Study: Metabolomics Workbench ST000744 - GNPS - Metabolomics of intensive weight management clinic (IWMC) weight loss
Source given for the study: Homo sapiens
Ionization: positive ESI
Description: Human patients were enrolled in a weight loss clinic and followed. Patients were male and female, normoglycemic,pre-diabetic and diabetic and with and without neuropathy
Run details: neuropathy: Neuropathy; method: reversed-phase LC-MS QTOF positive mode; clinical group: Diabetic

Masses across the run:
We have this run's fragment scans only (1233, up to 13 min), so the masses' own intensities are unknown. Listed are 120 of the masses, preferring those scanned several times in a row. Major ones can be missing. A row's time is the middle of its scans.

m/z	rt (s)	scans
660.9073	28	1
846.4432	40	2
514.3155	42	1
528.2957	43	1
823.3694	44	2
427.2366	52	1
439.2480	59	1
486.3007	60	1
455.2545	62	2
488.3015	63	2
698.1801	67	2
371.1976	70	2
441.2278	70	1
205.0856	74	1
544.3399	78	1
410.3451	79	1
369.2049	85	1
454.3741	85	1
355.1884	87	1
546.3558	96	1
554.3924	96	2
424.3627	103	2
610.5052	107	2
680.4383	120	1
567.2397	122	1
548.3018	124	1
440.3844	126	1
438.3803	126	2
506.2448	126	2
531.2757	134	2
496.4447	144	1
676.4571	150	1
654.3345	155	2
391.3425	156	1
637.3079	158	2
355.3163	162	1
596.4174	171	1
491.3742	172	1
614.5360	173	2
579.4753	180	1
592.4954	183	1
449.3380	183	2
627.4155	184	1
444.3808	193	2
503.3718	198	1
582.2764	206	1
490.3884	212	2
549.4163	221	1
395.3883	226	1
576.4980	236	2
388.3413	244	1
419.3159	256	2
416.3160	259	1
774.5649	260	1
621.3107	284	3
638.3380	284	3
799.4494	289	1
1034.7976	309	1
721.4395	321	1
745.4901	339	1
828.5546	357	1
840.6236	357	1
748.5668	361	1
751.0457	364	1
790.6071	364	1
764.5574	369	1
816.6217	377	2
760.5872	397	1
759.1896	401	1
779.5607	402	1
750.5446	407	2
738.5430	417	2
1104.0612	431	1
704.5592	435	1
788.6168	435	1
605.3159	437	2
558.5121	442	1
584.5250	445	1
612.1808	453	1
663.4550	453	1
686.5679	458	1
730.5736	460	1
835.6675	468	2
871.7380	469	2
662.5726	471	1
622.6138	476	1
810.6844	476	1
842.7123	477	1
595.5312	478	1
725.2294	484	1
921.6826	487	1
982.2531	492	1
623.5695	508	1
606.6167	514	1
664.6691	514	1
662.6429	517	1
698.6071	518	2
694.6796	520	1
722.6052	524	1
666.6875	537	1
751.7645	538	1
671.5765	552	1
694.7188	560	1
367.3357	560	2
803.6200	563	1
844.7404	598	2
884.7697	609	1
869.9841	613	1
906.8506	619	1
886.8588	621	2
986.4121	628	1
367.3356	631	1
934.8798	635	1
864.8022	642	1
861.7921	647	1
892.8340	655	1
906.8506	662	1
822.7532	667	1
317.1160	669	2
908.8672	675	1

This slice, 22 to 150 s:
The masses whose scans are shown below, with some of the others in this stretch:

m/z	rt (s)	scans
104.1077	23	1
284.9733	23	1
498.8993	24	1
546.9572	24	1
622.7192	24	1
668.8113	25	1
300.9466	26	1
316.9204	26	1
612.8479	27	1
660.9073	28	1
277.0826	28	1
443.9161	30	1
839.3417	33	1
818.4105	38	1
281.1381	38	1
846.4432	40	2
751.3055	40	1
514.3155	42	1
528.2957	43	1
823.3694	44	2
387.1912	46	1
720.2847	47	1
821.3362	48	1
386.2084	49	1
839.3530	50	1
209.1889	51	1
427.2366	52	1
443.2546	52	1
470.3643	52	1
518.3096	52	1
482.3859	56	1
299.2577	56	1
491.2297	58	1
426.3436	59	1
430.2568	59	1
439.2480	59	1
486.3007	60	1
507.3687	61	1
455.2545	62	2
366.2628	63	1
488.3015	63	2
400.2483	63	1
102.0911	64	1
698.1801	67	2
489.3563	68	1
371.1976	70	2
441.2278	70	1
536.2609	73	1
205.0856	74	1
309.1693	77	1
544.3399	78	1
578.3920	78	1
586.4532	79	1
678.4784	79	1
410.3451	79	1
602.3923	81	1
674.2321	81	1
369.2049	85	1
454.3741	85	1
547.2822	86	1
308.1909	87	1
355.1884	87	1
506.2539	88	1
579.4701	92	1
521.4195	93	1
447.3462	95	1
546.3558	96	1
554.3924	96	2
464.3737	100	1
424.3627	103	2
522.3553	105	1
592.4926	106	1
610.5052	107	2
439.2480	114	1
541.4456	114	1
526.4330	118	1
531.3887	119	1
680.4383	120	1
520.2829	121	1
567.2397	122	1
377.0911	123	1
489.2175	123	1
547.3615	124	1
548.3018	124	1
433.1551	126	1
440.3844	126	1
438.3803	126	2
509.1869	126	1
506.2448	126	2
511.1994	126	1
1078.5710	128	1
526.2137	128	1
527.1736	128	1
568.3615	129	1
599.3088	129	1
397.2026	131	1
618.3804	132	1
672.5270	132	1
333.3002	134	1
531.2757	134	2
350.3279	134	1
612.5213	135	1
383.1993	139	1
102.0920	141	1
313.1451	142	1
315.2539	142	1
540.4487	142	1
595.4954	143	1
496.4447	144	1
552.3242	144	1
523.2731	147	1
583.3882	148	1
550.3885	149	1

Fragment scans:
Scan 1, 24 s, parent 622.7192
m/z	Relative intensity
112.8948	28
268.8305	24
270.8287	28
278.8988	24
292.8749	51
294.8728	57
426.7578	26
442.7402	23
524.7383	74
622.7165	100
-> Likely inorganic or metal-containing ion. Confidence 0.80.

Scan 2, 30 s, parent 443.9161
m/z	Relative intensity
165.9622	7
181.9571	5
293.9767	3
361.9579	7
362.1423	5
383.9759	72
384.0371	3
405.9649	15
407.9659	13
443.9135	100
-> Likely inorganic or metal-containing ion. Confidence 0.65.

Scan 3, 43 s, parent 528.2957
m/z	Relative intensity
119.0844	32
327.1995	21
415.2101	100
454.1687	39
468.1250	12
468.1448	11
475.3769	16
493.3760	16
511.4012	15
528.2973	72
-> Fragments with one fitting formula: 119.0844 C9H11+. No formula scored well. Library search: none.

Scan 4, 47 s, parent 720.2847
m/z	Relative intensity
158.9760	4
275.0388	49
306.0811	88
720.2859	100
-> Tentative formulas, best first: C28H51NO18P+ 0.35; C33H47NNaO15+ 0.09. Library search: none.

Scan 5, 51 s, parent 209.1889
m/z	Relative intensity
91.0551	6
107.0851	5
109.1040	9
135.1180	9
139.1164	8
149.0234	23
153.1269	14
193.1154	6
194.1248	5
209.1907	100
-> The ion is C14H25O+. Another ion of the same compound would help confirm this.

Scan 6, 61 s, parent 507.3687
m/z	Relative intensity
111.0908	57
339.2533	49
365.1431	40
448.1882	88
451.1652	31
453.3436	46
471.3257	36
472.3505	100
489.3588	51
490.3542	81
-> Tentative composition C30H51O6+.

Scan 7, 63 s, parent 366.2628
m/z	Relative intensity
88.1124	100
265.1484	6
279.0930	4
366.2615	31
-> Tentative composition C21H36NO4+. Confidence 0.85.
Assigned peaks: 88.1124 C5H14N+; 366.2615 precursor
Ranked candidates for C21H35NO4 [M+H]+: CCCCCCCCCCCCNC(Cc1ccc(O)c(O)c1)C(=O)O, p=0.07; not listed, p=0.93

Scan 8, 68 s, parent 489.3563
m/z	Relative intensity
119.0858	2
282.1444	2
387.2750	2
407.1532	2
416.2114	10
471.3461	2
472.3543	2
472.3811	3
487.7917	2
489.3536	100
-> Tentative composition C28H50NaO5+. Another ion of the same compound would help confirm this.

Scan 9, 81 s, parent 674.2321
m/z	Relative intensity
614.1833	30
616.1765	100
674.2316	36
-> Tentative formulas, best first: C33H37N3NaO11+ 0.08. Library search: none.

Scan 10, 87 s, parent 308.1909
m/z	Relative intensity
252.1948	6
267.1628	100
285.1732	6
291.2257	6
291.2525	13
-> Tentative formulas, best first: C14H30NO4S+ 0.09. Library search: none.

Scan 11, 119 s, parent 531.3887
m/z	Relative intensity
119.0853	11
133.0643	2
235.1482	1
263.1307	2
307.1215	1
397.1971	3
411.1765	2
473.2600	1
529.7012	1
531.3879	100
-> C27H56NaO8+; most likely C27H56O8 as [M+Na]+. No structure assigned. Confidence 0.86. Likely class: Organooxygen compounds. Another ion of the same compound would help confirm this.
Assigned peaks: 119.0853 C9H11+; 133.0643 C9H9O+; 531.3879 precursor

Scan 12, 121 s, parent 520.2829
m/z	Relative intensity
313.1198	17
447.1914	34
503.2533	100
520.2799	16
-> Precursor loses NH3 to 503.2533. Tentative formulas, best first: C30H38N3O5+ 0.24; C25H43N3NaO5S+ 0.08. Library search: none.

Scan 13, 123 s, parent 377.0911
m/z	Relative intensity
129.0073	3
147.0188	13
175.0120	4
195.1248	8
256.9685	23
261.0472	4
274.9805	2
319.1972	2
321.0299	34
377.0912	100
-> Likely iron adduct ion: FeC17H23NO5+. Confidence 0.82.

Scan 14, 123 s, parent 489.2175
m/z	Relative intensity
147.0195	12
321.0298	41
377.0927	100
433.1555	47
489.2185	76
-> Tentative composition C23H39O7P2+. Another ion of the same compound would help confirm this. Confidence 0.79.
Assigned peaks: 147.0195 C5H8O3P+; 321.0298 C11H15O7P2+; 377.0927 C15H23O7P2+; 433.1555 C19H31O7P2+ (C4H8 lost); 489.2185 precursor

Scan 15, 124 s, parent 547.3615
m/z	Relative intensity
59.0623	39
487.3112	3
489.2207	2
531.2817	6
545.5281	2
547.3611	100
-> Tentative composition C27H56KO8+. Another ion of the same compound would help confirm this.

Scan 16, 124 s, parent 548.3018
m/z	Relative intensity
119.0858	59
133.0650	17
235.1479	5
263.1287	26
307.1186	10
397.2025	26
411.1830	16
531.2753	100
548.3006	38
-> Tentative composition C33H42NO6+. Confidence 0.90.
Assigned peaks: 119.0858 C9H11+; 133.0650 C9H9O+; 235.1479 C18H19+; 263.1287 C15H19O4+; 307.1186 C16H19O6+; 531.2753 C33H39O6+ (NH3 lost); 548.3006 precursor

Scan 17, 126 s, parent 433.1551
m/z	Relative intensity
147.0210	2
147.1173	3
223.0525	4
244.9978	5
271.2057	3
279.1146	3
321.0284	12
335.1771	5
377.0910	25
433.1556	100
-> Precursor loses C4H8 to 377.0910, H3PO4 to 335.1771. Fragments with one fitting formula: 147.1173 C11H15+. Tentative formulas, best first: C24H27NaO4P+ 0.13. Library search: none.

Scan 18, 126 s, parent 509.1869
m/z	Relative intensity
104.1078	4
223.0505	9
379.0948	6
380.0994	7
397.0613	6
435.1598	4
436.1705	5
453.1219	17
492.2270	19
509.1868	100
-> Precursor loses C4H8 to 453.1219. No formula scored well. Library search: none.

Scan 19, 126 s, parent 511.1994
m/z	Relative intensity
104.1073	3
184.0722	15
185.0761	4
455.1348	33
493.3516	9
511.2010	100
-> Precursor loses C4H8 to 455.1348. Fragments with one fitting formula: 104.1073 C5H14NO+. No formula scored well. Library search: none.

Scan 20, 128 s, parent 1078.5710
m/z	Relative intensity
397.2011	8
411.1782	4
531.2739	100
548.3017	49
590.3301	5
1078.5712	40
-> Tentative composition C66H80NO12+. Another ion of the same compound would help confirm this. Some main peaks are unassigned, so the spectrum may be mixed.

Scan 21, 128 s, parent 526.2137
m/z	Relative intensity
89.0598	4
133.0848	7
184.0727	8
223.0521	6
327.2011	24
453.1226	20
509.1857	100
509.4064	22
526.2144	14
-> Precursor loses NH3 to 509.1857. No formula scored well. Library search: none.

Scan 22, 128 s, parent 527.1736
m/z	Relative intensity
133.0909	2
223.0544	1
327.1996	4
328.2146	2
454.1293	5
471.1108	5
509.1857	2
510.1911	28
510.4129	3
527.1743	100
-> Tentative composition C23H38KO7P2+. Another ion of the same compound would help confirm this.

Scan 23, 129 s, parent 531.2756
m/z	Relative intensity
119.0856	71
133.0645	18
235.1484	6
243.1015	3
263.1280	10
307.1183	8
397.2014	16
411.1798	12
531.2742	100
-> Tentative composition C33H39O6+. Another ion of the same compound would help confirm this. Confidence 0.56.
Assigned peaks: 119.0856 C9H11+; 133.0645 C9H9O+; 235.1484 C18H19+; 243.1015 C15H15O3+; 263.1280 C15H19O4+; 307.1183 C16H19O6+; 397.2014 C24H29O5+; 411.1798 C24H27O6+; 531.2742 precursor

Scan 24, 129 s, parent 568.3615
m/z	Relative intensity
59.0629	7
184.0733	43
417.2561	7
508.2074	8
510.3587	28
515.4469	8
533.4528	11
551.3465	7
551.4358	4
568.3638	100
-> Tentative composition C27H55NO9P+.

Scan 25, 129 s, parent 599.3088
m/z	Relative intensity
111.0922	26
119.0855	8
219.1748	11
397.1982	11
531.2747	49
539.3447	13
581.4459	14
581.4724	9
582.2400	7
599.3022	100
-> Fragments with one fitting formula: 119.0855 C9H11+, 111.0922 C6H11N2+. No formula scored well. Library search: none.

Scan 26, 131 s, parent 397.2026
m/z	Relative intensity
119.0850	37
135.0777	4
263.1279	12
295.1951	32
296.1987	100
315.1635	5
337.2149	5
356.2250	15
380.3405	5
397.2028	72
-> Tentative composition C24H29O5+. A better scan would help confirm this. Some main peaks are unassigned, so the spectrum may be mixed.

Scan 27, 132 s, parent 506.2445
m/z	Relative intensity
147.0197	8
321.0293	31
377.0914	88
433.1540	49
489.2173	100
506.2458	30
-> C23H42NO7P2+; most likely C23H38O7P2 as [M+NH4]+. No structure assigned. Confidence 0.81.
Assigned peaks: 147.0197 C5H8O3P+; 321.0293 C11H15O7P2+; 377.0914 C15H23O7P2+; 433.1540 C19H31O7P2+ (C4H11N lost); 489.2173 C23H39O7P2+ (NH3 lost); 506.2458 precursor
Ranked candidates for C23H38O7P2 [M+NH4]+: CC(C)(C)c1cc(C(C)(C)C)c(OP2OCC3(CO2)COP(=O)(O)OC3)c(C(C)(C)C)c1 (in silico), p=0.18; not listed, p=0.82

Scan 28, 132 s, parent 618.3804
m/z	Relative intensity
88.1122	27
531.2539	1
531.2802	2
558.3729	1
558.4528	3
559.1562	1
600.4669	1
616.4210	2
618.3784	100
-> Fragments with one fitting formula: 88.1122 C5H14N+. Tentative formulas, best first: C38H52NO6+ 0.18. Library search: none.

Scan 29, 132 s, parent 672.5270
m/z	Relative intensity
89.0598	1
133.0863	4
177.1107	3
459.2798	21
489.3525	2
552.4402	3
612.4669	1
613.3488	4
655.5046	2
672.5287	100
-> C34H74NO11+; most likely C34H70O11 as [M+NH4]+. No structure assigned. Confidence 0.86. Likely class: Organooxygen compounds.
Assigned peaks: 89.0598 C4H9O2+; 133.0863 C6H13O3+; 459.2798 C20H43O11+; 552.4402 C33H60O6+•; 612.4669 C31H66NO10+ (C3H8O lost); 672.5287 precursor
Ranked candidates for C34H70O11 [M+NH4]+: CCCCCCCCCCCCCCOCCOCCOCCOCCOCCOCCOCCOCCOCCOCCO, p=0.35; CCCCCCCCCCCCC(C)OCCOCCOCCOCCOCCOCCOCCOCCOCCOCCO (in silico), p=0.05; not listed, p=0.60

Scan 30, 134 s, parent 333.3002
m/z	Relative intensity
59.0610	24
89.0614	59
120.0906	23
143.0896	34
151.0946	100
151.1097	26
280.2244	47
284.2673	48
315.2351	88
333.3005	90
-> The ion is C19H41O4+. A better scan would help confirm this.

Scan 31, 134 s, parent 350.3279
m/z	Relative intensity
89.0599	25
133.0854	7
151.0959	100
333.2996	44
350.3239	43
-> Tentatively 2-[2-(2-tridecoxyethoxy)ethoxy]ethanol, CCCCCCCCCCCCCOCCOCCOCCO or a related isomer (C19H40O4, [M+NH4]+). Confidence 0.51. Likely class: Organooxygen compounds.
Assigned peaks: 151.0959 C6H15O4+; 333.2996 C19H41O4+ (NH3 lost); 350.3239 precursor

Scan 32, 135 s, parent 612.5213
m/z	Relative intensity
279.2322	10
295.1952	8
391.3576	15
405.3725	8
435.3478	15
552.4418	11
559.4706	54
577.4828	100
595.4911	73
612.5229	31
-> C36H70NO6+; most likely C36H66O6 as [M+NH4]+. No structure assigned. Confidence 0.86.
Assigned peaks: 279.2322 C18H31O2+; 391.3576 C26H47O2+; 405.3725 C27H49O2+; 559.4706 C36H63O4+ (2 H2O + NH3 lost); 577.4828 C36H65O5+ (H2O + NH3 lost); 595.4911 C36H67O6+ (NH3 lost); 612.5229 precursor

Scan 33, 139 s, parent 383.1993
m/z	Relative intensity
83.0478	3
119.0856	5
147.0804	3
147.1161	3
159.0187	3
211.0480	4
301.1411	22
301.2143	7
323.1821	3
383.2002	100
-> Fragments with one fitting formula: 147.1161 C11H15+, 119.0856 C9H11+. No formula scored well. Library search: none.

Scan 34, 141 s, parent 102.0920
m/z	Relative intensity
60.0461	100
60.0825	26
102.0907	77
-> Tentative composition C5H12NO+.

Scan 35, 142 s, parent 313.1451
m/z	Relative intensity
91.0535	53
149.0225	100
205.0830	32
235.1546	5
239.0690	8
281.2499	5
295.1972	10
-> Likely Benzyl butyl phthalate, CCCCOC(=O)c1ccccc1C(=O)OCc1ccccc1 or a close isomer (C19H20O4, [M+H]+). A better scan would help confirm this. Confidence 0.78.
Assigned peaks: 91.0535 C7H7+; 149.0225 C8H5O3+; 239.0690 C15H11O3+ (C4H10O lost)

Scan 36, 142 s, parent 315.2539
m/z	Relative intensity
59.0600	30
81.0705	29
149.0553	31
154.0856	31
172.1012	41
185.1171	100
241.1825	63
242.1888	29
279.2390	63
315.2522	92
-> Tentatively Dibutyl sebacate, CCCCOC(=O)CCCCCCCCC(=O)OCCCC (C18H34O4, [M+H]+). Some main peaks are unassigned, so the spectrum may be mixed.

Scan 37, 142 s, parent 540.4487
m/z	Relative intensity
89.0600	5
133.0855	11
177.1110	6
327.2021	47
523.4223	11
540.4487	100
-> C28H62NO8+; most likely C28H58O8 as [M+NH4]+. No structure assigned. Confidence 0.87.
Assigned peaks: 327.2021 C14H31O8+; 523.4223 C28H59O8+ (NH3 lost); 540.4487 precursor
Ranked candidates for C28H58O8 [M+NH4]+: CCCCCCCCCCCCCCOCCOCCOCCOCCOCCOCCOCCO, p=0.26; CCCCCCCCCCCCC(C)OCCOCCOCCOCCOCCOCCOCCO (in silico), p=0.06; not listed, p=0.68

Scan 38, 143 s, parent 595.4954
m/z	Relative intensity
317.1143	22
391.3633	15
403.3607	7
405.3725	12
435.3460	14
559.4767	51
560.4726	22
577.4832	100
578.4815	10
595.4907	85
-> Tentative composition C36H67O6+. A better scan would help confirm this. Confidence 0.68.
Assigned peaks: 405.3725 C27H49O2+; 435.3460 C27H47O4+; 577.4832 C36H65O5+ (H2O lost); 595.4907 precursor

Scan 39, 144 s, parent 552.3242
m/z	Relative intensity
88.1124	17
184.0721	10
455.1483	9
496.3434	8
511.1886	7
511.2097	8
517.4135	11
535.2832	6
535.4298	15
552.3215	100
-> Fragments with one fitting formula: 88.1124 C5H14N+. No formula scored well. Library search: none.

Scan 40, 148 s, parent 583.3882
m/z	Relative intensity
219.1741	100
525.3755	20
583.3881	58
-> Tentative composition C33H51N4O5+. Confidence 0.57.
Assigned peaks: 219.1741 C15H23O+; 583.3881 precursor
Ranked candidates for C33H47N3O5 [M+NH4]+: CC(C)(C)c1cc(Cn2c(=O)[nH]c(=O)n(Cc3cc(C(C)(C)C)c(O)c(C(C)(C)C)c3)c2=O)cc(C(C)(C)C)c1O, p=0.46; not listed, p=0.54

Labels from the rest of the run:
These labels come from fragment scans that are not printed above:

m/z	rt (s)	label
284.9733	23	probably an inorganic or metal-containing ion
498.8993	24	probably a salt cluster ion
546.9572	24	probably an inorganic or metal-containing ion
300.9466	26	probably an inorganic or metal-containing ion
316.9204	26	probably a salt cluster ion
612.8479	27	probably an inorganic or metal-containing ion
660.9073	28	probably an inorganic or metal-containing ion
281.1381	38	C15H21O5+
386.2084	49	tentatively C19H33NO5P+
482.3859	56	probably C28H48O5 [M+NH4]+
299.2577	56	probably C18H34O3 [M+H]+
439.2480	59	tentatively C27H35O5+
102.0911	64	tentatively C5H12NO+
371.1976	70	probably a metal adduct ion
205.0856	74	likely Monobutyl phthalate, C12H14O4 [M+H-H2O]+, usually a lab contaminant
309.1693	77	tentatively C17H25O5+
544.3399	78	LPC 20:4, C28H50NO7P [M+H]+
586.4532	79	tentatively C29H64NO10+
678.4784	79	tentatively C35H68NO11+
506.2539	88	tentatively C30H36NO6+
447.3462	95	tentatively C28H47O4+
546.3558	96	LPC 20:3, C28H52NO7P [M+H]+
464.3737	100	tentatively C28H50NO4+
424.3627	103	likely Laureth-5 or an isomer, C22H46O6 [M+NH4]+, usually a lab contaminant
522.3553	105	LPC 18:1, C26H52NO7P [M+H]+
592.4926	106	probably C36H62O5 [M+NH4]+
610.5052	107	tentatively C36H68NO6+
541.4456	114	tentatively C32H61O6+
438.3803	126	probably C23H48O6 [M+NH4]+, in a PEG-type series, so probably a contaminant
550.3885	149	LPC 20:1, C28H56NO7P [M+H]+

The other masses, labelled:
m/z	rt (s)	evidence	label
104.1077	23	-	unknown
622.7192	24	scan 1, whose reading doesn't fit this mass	unknown
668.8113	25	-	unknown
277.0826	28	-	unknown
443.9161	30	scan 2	probably an inorganic or metal-containing ion
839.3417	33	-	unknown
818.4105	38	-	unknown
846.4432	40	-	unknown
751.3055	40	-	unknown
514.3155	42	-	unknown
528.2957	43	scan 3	unknown
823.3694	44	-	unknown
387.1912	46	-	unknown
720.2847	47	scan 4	unknown
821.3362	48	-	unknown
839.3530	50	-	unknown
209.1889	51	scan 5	probably C14H25O+
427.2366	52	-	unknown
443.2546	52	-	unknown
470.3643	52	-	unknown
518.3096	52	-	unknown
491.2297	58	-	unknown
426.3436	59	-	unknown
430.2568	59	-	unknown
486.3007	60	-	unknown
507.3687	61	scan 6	tentatively C30H51O6+
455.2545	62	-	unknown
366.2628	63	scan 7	tentatively C21H36NO4+
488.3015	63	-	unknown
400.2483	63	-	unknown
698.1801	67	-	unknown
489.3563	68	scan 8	tentatively C28H50NaO5+
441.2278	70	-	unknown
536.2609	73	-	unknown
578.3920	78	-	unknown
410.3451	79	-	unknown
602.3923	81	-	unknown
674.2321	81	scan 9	unknown
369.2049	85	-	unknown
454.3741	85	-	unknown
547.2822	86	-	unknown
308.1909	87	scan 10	unknown
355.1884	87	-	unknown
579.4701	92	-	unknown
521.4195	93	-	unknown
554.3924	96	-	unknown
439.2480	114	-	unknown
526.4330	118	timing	probably [M+NH4]+ of the molecule that gives 531.3887 (C27H56O8)
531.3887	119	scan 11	probably C27H56O8 [M+Na]+
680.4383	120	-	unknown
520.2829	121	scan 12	unknown
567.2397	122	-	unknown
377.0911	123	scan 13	probably an iron adduct ion
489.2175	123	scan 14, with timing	probably [M+H]+ of the molecule that gives 506.2448 (C23H38O7P2)
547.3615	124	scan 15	tentatively C27H56KO8+
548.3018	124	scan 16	tentatively C33H42NO6+
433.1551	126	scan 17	unknown
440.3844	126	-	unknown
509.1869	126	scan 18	unknown
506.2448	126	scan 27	probably C23H38O7P2 [M+NH4]+
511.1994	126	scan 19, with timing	probably [M+Na]+ of the molecule that gives 506.2448 (C23H38O7P2)
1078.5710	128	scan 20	tentatively C66H80NO12+ (the spectrum may be mixed)
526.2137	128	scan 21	unknown
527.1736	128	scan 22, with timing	probably [M+K]+ of the molecule that gives 506.2448 (C23H38O7P2)
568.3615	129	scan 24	tentatively C27H55NO9P+
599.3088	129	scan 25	unknown
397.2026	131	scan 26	tentatively C24H29O5+ (the spectrum may be mixed)
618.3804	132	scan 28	unknown
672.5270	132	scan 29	probably C34H70O11 [M+NH4]+
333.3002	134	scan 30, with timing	probably [M+H]+ of the molecule that gives 350.3279 (tentatively 2-[2-(2-tridecoxyethoxy)ethoxy]ethanol or an isomer), usually a lab contaminant
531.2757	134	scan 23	tentatively C33H39O6+
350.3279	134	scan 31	tentatively 2-[2-(2-tridecoxyethoxy)ethoxy]ethanol or an isomer, C19H40O4 [M+NH4]+, usually a lab contaminant
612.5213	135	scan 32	probably C36H66O6 [M+NH4]+
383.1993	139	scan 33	unknown
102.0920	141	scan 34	tentatively C5H12NO+
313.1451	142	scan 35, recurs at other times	likely Benzyl butyl phthalate or an isomer, C19H20O4 [M+H]+, usually a lab contaminant (perhaps background, or a peak's tail)
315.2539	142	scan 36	tentatively Dibutyl sebacate, C18H34O4 [M+H]+ (the spectrum may be mixed), usually a lab contaminant
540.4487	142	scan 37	probably C28H58O8 [M+NH4]+
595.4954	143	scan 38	tentatively C36H67O6+
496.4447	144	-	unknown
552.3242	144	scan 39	unknown
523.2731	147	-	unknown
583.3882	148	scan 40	tentatively C33H51N4O5+

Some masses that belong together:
- At 119 s, 2 masses probably come from one molecule, C27H56O8: 531.3887 [M+Na]+ and 526.4330 [M+NH4]+.
- At 126 s, 4 masses probably come from one molecule, C23H38O7P2: 506.2448 [M+NH4]+, 489.2175 [M+H]+, 511.1994 [M+Na]+ and 527.1736 [M+K]+.
- At 134 s, 2 masses probably come from one molecule, tentatively 2-[2-(2-tridecoxyethoxy)ethoxy]ethanol or an isomer (C19H40O4), usually a lab contaminant: 350.3279 [M+NH4]+ and 333.3002 [M+H]+.